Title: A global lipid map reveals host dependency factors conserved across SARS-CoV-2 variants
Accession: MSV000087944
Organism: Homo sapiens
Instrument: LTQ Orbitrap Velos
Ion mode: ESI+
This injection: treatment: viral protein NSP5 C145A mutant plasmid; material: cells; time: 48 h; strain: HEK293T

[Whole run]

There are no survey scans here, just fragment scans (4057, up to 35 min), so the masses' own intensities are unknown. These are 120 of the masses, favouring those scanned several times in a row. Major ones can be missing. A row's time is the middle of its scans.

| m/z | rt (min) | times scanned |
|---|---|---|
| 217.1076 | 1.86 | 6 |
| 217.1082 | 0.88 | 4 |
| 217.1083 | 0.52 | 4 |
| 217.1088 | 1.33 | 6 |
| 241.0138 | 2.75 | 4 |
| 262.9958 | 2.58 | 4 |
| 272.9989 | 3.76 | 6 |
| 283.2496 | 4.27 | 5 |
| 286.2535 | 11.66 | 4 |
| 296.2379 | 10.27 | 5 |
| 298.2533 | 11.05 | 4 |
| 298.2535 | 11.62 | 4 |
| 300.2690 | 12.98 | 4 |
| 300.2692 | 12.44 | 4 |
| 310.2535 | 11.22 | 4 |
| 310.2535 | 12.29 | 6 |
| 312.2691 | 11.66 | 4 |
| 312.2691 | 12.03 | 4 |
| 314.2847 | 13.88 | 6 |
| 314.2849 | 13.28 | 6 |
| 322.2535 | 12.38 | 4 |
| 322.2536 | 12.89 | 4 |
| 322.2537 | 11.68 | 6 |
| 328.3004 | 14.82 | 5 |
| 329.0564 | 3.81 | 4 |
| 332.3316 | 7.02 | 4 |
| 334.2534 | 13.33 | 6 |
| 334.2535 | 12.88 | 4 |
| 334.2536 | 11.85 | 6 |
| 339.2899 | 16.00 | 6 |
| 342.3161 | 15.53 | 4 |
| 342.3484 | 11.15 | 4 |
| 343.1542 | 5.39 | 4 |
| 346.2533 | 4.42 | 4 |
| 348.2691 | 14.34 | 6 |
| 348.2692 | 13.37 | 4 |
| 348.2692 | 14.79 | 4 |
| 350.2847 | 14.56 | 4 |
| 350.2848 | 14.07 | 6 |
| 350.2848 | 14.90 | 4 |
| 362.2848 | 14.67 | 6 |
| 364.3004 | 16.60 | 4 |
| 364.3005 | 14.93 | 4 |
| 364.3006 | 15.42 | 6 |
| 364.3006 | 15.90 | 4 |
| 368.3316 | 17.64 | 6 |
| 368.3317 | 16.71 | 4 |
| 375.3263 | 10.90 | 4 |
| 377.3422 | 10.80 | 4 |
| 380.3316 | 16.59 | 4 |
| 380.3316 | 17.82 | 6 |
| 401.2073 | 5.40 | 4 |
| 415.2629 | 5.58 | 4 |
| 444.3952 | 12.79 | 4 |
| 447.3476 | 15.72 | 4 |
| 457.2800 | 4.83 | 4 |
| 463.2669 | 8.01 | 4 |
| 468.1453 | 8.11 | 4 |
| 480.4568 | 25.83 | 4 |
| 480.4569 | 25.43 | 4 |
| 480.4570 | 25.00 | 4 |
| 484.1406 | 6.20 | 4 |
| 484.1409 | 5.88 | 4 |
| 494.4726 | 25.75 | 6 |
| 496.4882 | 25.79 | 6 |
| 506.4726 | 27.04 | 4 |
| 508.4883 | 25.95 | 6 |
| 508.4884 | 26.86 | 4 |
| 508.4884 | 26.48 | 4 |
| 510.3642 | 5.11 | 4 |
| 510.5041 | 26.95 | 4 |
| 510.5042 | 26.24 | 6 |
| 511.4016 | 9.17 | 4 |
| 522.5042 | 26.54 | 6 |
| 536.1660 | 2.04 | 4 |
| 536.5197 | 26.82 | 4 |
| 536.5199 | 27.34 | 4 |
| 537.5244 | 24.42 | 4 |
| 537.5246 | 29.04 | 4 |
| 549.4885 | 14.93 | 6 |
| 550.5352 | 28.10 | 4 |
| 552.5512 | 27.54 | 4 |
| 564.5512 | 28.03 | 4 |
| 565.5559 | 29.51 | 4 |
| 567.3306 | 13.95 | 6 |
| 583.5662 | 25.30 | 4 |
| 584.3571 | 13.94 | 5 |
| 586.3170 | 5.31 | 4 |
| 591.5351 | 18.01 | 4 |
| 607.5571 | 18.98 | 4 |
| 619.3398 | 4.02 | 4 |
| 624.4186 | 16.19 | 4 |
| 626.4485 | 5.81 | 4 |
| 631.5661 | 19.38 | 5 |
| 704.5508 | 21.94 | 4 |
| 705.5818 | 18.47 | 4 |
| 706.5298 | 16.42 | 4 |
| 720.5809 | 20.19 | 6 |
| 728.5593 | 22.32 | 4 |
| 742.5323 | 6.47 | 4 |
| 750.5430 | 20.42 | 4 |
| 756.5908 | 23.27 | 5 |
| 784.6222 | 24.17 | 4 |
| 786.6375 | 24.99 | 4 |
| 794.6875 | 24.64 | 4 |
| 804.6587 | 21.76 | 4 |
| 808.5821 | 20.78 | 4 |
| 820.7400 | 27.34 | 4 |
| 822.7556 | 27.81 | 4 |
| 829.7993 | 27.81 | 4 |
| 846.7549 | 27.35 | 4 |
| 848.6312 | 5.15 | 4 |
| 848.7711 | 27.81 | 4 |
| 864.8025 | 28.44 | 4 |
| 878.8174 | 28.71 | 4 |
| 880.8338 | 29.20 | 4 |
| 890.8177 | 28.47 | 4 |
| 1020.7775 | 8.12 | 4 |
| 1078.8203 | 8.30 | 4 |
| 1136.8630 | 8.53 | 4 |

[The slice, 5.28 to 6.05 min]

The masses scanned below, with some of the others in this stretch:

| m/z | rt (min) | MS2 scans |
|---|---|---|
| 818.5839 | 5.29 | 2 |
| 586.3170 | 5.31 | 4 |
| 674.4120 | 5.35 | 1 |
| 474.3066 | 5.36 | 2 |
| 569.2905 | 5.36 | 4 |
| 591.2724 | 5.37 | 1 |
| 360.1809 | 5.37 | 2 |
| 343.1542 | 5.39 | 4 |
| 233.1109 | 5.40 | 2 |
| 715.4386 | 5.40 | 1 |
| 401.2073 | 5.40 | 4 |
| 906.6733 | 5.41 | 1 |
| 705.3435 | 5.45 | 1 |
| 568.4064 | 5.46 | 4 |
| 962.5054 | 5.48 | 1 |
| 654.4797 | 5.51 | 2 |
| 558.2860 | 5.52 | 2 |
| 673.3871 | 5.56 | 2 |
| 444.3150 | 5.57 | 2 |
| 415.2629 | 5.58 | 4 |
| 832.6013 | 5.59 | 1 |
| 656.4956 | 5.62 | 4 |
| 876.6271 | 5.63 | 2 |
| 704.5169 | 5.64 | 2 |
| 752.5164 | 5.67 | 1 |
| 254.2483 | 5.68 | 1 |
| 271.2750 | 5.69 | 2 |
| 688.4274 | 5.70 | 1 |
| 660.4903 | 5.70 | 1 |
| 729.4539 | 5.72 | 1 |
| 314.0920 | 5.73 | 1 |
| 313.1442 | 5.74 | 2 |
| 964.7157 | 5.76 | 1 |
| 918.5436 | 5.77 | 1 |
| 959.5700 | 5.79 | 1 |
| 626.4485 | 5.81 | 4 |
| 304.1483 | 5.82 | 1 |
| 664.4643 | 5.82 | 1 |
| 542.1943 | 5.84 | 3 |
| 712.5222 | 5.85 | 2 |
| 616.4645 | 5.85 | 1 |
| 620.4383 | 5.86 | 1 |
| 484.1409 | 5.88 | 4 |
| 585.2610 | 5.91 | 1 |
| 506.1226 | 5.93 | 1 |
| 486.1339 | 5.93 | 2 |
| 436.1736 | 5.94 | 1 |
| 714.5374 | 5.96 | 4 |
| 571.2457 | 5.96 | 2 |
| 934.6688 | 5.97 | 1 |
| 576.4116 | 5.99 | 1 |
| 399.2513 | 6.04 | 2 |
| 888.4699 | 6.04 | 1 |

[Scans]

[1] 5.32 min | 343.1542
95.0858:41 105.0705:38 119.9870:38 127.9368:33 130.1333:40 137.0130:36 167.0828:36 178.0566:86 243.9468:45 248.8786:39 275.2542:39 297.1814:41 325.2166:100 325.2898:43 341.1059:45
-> Ion formula probably C20H23O5+. This scan alone may not settle the call.

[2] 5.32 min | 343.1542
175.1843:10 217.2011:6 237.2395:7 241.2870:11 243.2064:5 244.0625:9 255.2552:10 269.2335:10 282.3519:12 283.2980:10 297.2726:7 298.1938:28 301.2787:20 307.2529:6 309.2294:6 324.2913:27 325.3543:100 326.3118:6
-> Ion formula probably C20H23O5+. This scan alone may not settle the call. Some main peaks are unassigned, so the spectrum may be mixed.

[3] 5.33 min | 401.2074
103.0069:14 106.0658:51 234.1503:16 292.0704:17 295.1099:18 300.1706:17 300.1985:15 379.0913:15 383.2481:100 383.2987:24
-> Ion formula probably C22H29N2O5+. Another ion of the same compound would help confirm this.

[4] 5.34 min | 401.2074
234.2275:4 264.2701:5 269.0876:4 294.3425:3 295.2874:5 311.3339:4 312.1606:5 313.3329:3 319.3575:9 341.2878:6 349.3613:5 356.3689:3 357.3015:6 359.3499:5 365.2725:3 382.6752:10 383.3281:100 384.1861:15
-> Ion formula probably C22H29N2O5+. Another ion of the same compound would help confirm this. Some main peaks are unassigned, so the spectrum may be mixed.

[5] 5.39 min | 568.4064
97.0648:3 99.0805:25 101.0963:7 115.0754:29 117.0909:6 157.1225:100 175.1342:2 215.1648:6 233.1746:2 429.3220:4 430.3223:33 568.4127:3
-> By mass alone: 157.1225 C9H17O2+, 117.0909 C6H13O2+, 115.0754 C6H11O2+, 101.0963 C6H13O+, 99.0805 C6H11O+.

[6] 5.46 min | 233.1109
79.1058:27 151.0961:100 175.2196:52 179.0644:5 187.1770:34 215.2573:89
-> Composition C13H17N2S+; not identified further. This scan alone may not settle the call. Some main peaks are unassigned, so the spectrum may be mixed.

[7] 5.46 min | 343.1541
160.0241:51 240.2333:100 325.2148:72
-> Ion formula probably C20H23O5+. This scan alone may not settle the call.

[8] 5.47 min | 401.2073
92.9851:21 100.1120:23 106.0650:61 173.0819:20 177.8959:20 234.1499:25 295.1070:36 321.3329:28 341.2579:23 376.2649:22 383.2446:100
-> By mass alone: 106.0650 C7H8N+, 100.1120 C6H14N+.

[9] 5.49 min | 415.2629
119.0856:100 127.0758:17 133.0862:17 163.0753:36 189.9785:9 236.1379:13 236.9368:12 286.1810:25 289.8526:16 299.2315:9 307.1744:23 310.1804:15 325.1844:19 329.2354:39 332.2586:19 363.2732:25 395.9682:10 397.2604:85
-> By mass alone: 133.0862 C6H13O3+, 127.0758 C7H11O2+, 119.0856 C9H11+. Often a marker: 133.0862 (polyethylene glycol unit); isomers are possible.

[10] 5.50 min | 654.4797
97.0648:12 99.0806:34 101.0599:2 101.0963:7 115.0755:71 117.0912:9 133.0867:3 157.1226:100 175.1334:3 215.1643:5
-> Tentative formulas, best first: C33H68NO11+, score 0.62. Top candidate: [M+NH4]+ of C33H64O11. If C33H68NO11+: fragment formulas: 215.1643 C12H23O3+, 157.1226 C9H17O2+, 117.0912 C6H13O2+, 115.0755 C6H11O2+, 101.0963 C6H13O+, 99.0806 C6H11O+, 97.0648 C6H9O+.

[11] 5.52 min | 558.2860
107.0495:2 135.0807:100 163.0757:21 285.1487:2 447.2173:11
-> Tentative formulas, best first: C34H40NO6+, score 0.71. If C34H40NO6+: fragments: 447.2173 C28H31O5+, 163.0757 C10H11O2+, 135.0807 C9H11O+.

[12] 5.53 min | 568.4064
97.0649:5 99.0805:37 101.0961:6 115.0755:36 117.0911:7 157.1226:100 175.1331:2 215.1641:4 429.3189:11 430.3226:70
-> By mass alone: 157.1226 C9H17O2+, 117.0911 C6H13O2+, 115.0755 C6H11O2+, 101.0961 C6H13O+, 99.0805 C6H11O+, 97.0649 C6H9O+.

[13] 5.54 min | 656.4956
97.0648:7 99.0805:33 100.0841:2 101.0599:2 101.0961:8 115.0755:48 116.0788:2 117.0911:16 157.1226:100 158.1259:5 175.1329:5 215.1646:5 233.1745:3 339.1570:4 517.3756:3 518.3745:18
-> Likely formula C33H66O11 ([M+NH4]+, ion C33H70NO11+).
Ranked candidates for C33H66O11 [M+NH4]+:
  C=CCOCC(C)OCC(C)OCC(C)OCC(C)OCC(C)OCC(C)OCC(C)OCC(C)OCC(C)OCC(C)O (in silico): 0.09
  C=CCOC(C)COC(C)COC(C)COC(C)COC(C)COC(C)COC(C)COC(C)COC(C)COC(C)CO (in silico): 0.06
  C=CCOCCCOCCCOCCCOCCCOCCCOCCCOCCCOCCCOCCCOCC(C)O: 0.05
  CCC(C)(C)C(=O)OCC(C)OCC(C)OCC(C)OCC(C)OCC(C)OCC(C)OCC(C)OCC(C)OCC(C)O: 0.03
  something else: 0.77
Peaks:
  215.1646 C12H23O3+
  175.1329 C9H19O3+
  157.1226 C9H17O2+
  117.0911 C6H13O2+
  115.0755 C6H11O2+
  101.0961 C6H13O+
  99.0805 C6H11O+
  97.0648 C6H9O+

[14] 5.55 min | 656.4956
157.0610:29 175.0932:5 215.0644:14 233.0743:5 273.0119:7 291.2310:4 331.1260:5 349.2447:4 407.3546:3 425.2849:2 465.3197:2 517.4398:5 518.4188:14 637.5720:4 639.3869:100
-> Ion formula probably C33H70NO11+. This scan alone may not settle the call. Some main peaks are unassigned, so the spectrum may be mixed.

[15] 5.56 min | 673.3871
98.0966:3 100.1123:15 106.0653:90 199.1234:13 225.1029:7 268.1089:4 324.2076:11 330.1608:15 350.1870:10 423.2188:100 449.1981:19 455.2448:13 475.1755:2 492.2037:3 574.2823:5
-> By mass alone: 106.0653 C7H8N+, 100.1123 C6H14N+.

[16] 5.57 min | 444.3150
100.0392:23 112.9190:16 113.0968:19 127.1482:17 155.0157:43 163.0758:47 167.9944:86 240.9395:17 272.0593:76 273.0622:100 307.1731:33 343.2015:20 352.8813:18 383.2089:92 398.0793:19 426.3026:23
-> By mass alone: 127.1482 C9H19+, 113.0968 C7H13O+, 100.0392 C4H6NO2+.

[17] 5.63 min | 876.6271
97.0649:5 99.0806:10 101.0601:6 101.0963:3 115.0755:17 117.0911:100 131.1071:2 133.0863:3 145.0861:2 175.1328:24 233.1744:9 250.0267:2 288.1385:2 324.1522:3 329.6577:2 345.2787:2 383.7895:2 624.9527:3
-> By mass alone: 117.0911 C6H13O2+, 115.0755 C6H11O2+, 101.0601 C5H9O2+, 99.0806 C6H11O+.

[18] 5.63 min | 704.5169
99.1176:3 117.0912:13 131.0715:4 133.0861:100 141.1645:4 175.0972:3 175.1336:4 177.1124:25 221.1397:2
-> Tentatively CCCCCCCCCCOCCOCCOCCOCCOCCOCCOCCOCCOCCOCCOCCOCCO or a related isomer (C34H70O13, [M+NH4]+). Class: Organooxygen compounds.
Peaks:
  177.1124 C8H17O4+
  133.0861 C6H13O3+
  117.0912 C6H13O2+

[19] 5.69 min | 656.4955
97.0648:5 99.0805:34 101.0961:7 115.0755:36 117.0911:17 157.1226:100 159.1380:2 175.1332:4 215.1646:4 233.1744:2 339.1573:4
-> Likely formula C33H66O11 ([M+NH4]+, ion C33H70NO11+).
Ranked candidates for C33H66O11 [M+NH4]+:
  C=CCOCC(C)OCC(C)OCC(C)OCC(C)OCC(C)OCC(C)OCC(C)OCC(C)OCC(C)OCC(C)O (in silico): 0.09
  C=CCOC(C)COC(C)COC(C)COC(C)COC(C)COC(C)COC(C)COC(C)COC(C)COC(C)CO (in silico): 0.06
  C=CCOCCCOCCCOCCCOCCCOCCCOCCCOCCCOCCCOCCCOCC(C)O: 0.05
  CCC(C)(C)C(=O)OCC(C)OCC(C)OCC(C)OCC(C)OCC(C)OCC(C)OCC(C)OCC(C)OCC(C)O: 0.03
  something else: 0.77
Peaks:
  215.1646 C12H23O3+
  175.1332 C9H19O3+
  157.1226 C9H17O2+
  117.0911 C6H13O2+
  115.0755 C6H11O2+
  101.0961 C6H13O+
  99.0805 C6H11O+
  97.0648 C6H9O+

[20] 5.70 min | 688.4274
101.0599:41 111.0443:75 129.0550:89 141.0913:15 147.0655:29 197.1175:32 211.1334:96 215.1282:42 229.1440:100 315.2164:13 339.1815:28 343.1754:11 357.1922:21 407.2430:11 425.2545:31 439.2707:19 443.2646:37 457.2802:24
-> Likely formula C35H58O12 ([M+NH4]+, ion C35H62NO12+).
Peaks:
  457.2802 C24H41O8+
  443.2646 C23H39O8+
  439.2707 C24H39O7+
  425.2545 C23H37O7+
  407.2430 C23H35O6+
  357.1922 C18H29O7+
  343.1754 C17H27O7+
  339.1815 C18H27O6+
  315.2164 C17H31O5+
  229.1440 C12H21O4+
  215.1282 C11H19O4+
  211.1334 C12H19O3+
  197.1175 C11H17O3+
  147.0655 C6H11O4+
  141.0913 C8H13O2+
  129.0550 C6H9O3+
  111.0443 C6H7O2+
  101.0599 C5H9O2+

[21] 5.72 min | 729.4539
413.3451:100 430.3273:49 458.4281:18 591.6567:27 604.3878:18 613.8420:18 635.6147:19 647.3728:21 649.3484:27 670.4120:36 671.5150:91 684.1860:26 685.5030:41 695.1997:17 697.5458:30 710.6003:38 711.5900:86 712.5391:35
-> Ion formula probably C37H65N2O12+. Another ion of the same compound would help confirm this. Some main peaks are unassigned, so the spectrum may be mixed.

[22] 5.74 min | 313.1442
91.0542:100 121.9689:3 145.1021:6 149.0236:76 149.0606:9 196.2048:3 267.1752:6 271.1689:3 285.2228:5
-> Likely formula C19H20O4 ([M+H]+, ion C19H21O4+). Class: Benzene and substituted derivatives.
Peaks:
  149.0606 C9H9O2+
  149.0236 C8H5O3+
  145.1021 C11H13+
  91.0542 C7H7+

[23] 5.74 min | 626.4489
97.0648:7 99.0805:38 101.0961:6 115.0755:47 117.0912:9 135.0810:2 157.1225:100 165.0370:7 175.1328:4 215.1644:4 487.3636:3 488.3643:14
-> By mass alone: 157.1225 C9H17O2+, 117.0912 C6H13O2+, 115.0755 C6H11O2+, 101.0961 C6H13O+, 99.0805 C6H11O+, 97.0648 C6H9O+.

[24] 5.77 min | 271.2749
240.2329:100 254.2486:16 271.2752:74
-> Likely formula C16H34N2O ([M+H]+, ion C16H35N2O+).
Ranked candidates for C16H34N2O [M+H]+:
  N-[3-(methylamino)propyl]dodecanamide, CCCCCCCCCCCC(=O)NCCCNC: 0.08
  N-(3-aminopropyl)-N-methyldodecanamide, CCCCCCCCCCCC(=O)N(C)CCCN: 0.06
  something else: 0.86
Peaks:
  271.2752 precursor
  254.2486 C16H32NO+
  240.2329 C15H30NO+

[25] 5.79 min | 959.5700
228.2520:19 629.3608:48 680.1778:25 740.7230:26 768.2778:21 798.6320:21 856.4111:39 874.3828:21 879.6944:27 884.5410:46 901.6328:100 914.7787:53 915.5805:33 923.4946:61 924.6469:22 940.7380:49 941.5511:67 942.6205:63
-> Mass differences fit CO2 to 915.5805, C2H5NO2 to 884.5410.

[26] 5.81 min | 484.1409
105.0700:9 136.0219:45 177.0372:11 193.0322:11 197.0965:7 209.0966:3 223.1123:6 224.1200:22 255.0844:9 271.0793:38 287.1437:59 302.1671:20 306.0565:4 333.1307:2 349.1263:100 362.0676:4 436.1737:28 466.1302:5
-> Tentative formulas, best first: C23H27NNaO7S+, score 0.46. By mass alone: 105.0700 C8H9+.

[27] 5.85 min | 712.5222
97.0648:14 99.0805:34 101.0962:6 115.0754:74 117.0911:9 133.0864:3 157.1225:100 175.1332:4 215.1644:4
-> By mass alone: 157.1225 C9H17O2+, 117.0911 C6H13O2+, 115.0754 C6H11O2+, 101.0962 C6H13O+, 99.0805 C6H11O+, 97.0648 C6H9O+.

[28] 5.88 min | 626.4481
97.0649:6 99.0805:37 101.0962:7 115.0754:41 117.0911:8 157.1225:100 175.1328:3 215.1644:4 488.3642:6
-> By mass alone: 157.1225 C9H17O2+, 117.0911 C6H13O2+, 115.0754 C6H11O2+, 101.0962 C6H13O+, 99.0805 C6H11O+, 97.0649 C6H9O+.

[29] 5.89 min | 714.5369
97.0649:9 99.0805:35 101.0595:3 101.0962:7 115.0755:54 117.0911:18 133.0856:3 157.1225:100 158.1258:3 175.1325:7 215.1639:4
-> Ion formula probably C36H76NO12+.
Ranked candidates for C36H72O12 [M+NH4]+:
  C=CCOCC(C)OCC(C)OCC(C)OCC(C)OCC(C)OCC(C)OCC(C)OCC(C)OCC(C)OCC(C)OCC(C)O (in silico): 0.17
  something else: 0.83
Peaks:
  215.1639 C12H23O3+
  175.1325 C9H19O3+
  157.1225 C9H17O2+
  117.0911 C6H13O2+
  115.0755 C6H11O2+
  101.0962 C6H13O+
  99.0805 C6H11O+
  97.0649 C6H9O+

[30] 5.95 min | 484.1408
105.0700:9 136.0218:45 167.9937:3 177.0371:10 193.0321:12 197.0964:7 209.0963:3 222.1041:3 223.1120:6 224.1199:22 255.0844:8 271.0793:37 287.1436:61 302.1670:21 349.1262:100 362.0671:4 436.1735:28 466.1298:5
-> Tentative formulas, best first: C23H27NNaO7S+, score 0.63. Top candidate: [M+Na]+ of C23H27NO7S. If C23H27NNaO7S+: assigned ions: 466.1298 C23H25NNaO6S+, 436.1735 C23H27NNaO6+, 362.0671 C15H17NNaO6S+, 223.1120 C16H15O+, 136.0218 C7H6NS+, 105.0700 C8H9+.

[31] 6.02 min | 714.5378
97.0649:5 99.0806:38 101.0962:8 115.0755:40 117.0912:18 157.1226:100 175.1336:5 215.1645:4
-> Ion formula probably C36H76NO12+.
Ranked candidates for C36H72O12 [M+NH4]+:
  C=CCOCC(C)OCC(C)OCC(C)OCC(C)OCC(C)OCC(C)OCC(C)OCC(C)OCC(C)OCC(C)OCC(C)O (in silico): 0.17
  something else: 0.83
Peaks:
  175.1336 C9H19O3+
  157.1226 C9H17O2+
  117.0912 C6H13O2+
  115.0755 C6H11O2+
  101.0962 C6H13O+
  99.0806 C6H11O+
  97.0649 C6H9O+

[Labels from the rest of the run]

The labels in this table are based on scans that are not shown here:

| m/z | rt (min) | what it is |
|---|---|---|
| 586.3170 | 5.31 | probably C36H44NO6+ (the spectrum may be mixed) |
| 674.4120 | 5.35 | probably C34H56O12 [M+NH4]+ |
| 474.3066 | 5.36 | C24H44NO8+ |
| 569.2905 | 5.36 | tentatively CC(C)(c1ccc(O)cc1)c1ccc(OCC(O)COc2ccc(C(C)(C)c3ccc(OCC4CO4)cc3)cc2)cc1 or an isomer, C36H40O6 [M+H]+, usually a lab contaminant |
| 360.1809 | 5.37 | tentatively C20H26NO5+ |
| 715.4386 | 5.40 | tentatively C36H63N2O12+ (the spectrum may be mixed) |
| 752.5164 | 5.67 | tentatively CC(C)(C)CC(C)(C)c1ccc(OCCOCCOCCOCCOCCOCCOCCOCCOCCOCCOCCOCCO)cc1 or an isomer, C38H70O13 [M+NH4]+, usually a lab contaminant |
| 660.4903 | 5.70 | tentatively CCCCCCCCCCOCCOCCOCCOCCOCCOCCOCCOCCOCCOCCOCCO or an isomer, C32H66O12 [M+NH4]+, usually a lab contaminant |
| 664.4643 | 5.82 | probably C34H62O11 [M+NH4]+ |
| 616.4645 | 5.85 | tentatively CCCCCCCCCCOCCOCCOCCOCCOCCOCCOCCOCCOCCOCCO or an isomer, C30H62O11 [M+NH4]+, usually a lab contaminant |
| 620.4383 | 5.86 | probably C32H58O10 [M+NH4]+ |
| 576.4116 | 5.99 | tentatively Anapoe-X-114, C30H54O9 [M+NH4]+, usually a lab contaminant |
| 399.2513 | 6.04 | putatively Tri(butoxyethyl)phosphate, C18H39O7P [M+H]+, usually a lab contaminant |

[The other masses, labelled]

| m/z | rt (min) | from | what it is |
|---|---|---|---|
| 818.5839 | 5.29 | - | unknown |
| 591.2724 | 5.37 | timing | probably [M+Na]+ of the molecule that gives 569.2905 (C36H40O6), usually a lab contaminant |
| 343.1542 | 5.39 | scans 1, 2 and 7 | tentatively C20H23O5+ |
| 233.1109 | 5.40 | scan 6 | probably C13H17N2S+ (the spectrum may be mixed) |
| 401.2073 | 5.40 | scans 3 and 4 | tentatively C22H29N2O5+ |
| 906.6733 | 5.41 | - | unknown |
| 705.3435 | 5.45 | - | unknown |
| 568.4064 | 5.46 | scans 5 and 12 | unknown |
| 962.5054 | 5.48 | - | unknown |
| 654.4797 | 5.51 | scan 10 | unknown |
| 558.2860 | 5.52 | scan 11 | unknown |
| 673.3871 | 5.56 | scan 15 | unknown |
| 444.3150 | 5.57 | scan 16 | unknown |
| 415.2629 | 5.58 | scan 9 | unknown |
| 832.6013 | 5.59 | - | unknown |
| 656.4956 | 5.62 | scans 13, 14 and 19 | probably C33H66O11 [M+NH4]+ |
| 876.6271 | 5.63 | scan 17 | unknown |
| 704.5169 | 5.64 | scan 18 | tentatively CCCCCCCCCCOCCOCCOCCOCCOCCOCCOCCOCCOCCOCCOCCOCCO or an isomer, C34H70O13 [M+NH4]+, usually a lab contaminant |
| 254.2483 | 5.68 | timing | probably [M+H-NH3]+ of the molecule that gives 271.2750 (C16H34N2O) |
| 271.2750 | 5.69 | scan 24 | probably C16H34N2O [M+H]+ |
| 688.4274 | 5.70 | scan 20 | probably C35H58O12 [M+NH4]+ |
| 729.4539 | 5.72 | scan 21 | tentatively C37H65N2O12+ (the spectrum may be mixed) |
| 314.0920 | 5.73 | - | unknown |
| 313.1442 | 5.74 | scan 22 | probably C19H20O4 [M+H]+ |
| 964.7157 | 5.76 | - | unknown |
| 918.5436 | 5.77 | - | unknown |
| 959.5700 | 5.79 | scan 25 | unknown |
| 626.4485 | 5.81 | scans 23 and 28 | unknown |
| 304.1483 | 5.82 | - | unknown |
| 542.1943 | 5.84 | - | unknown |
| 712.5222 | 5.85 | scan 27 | unknown |
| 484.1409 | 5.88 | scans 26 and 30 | unknown |
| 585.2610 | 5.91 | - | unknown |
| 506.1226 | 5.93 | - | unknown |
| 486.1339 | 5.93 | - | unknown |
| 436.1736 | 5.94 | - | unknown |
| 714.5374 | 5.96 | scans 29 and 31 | tentatively C36H76NO12+ |
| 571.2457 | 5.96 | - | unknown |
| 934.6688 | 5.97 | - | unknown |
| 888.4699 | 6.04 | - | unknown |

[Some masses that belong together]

- At 5.36 min, 2 masses probably come from one molecule, tentatively CC(C)(c1ccc(O)cc1)c1ccc(OCC(O)COc2ccc(C(C)(C)c3ccc(OCC4CO4)cc3)cc2)cc1 or an isomer (C36H40O6), usually a lab contaminant: 569.2905 [M+H]+ and 591.2724 [M+Na]+.
- At 5.69 min, 2 masses probably come from one molecule, C16H34N2O: 271.2750 [M+H]+ and 254.2483 [M+H-NH3]+.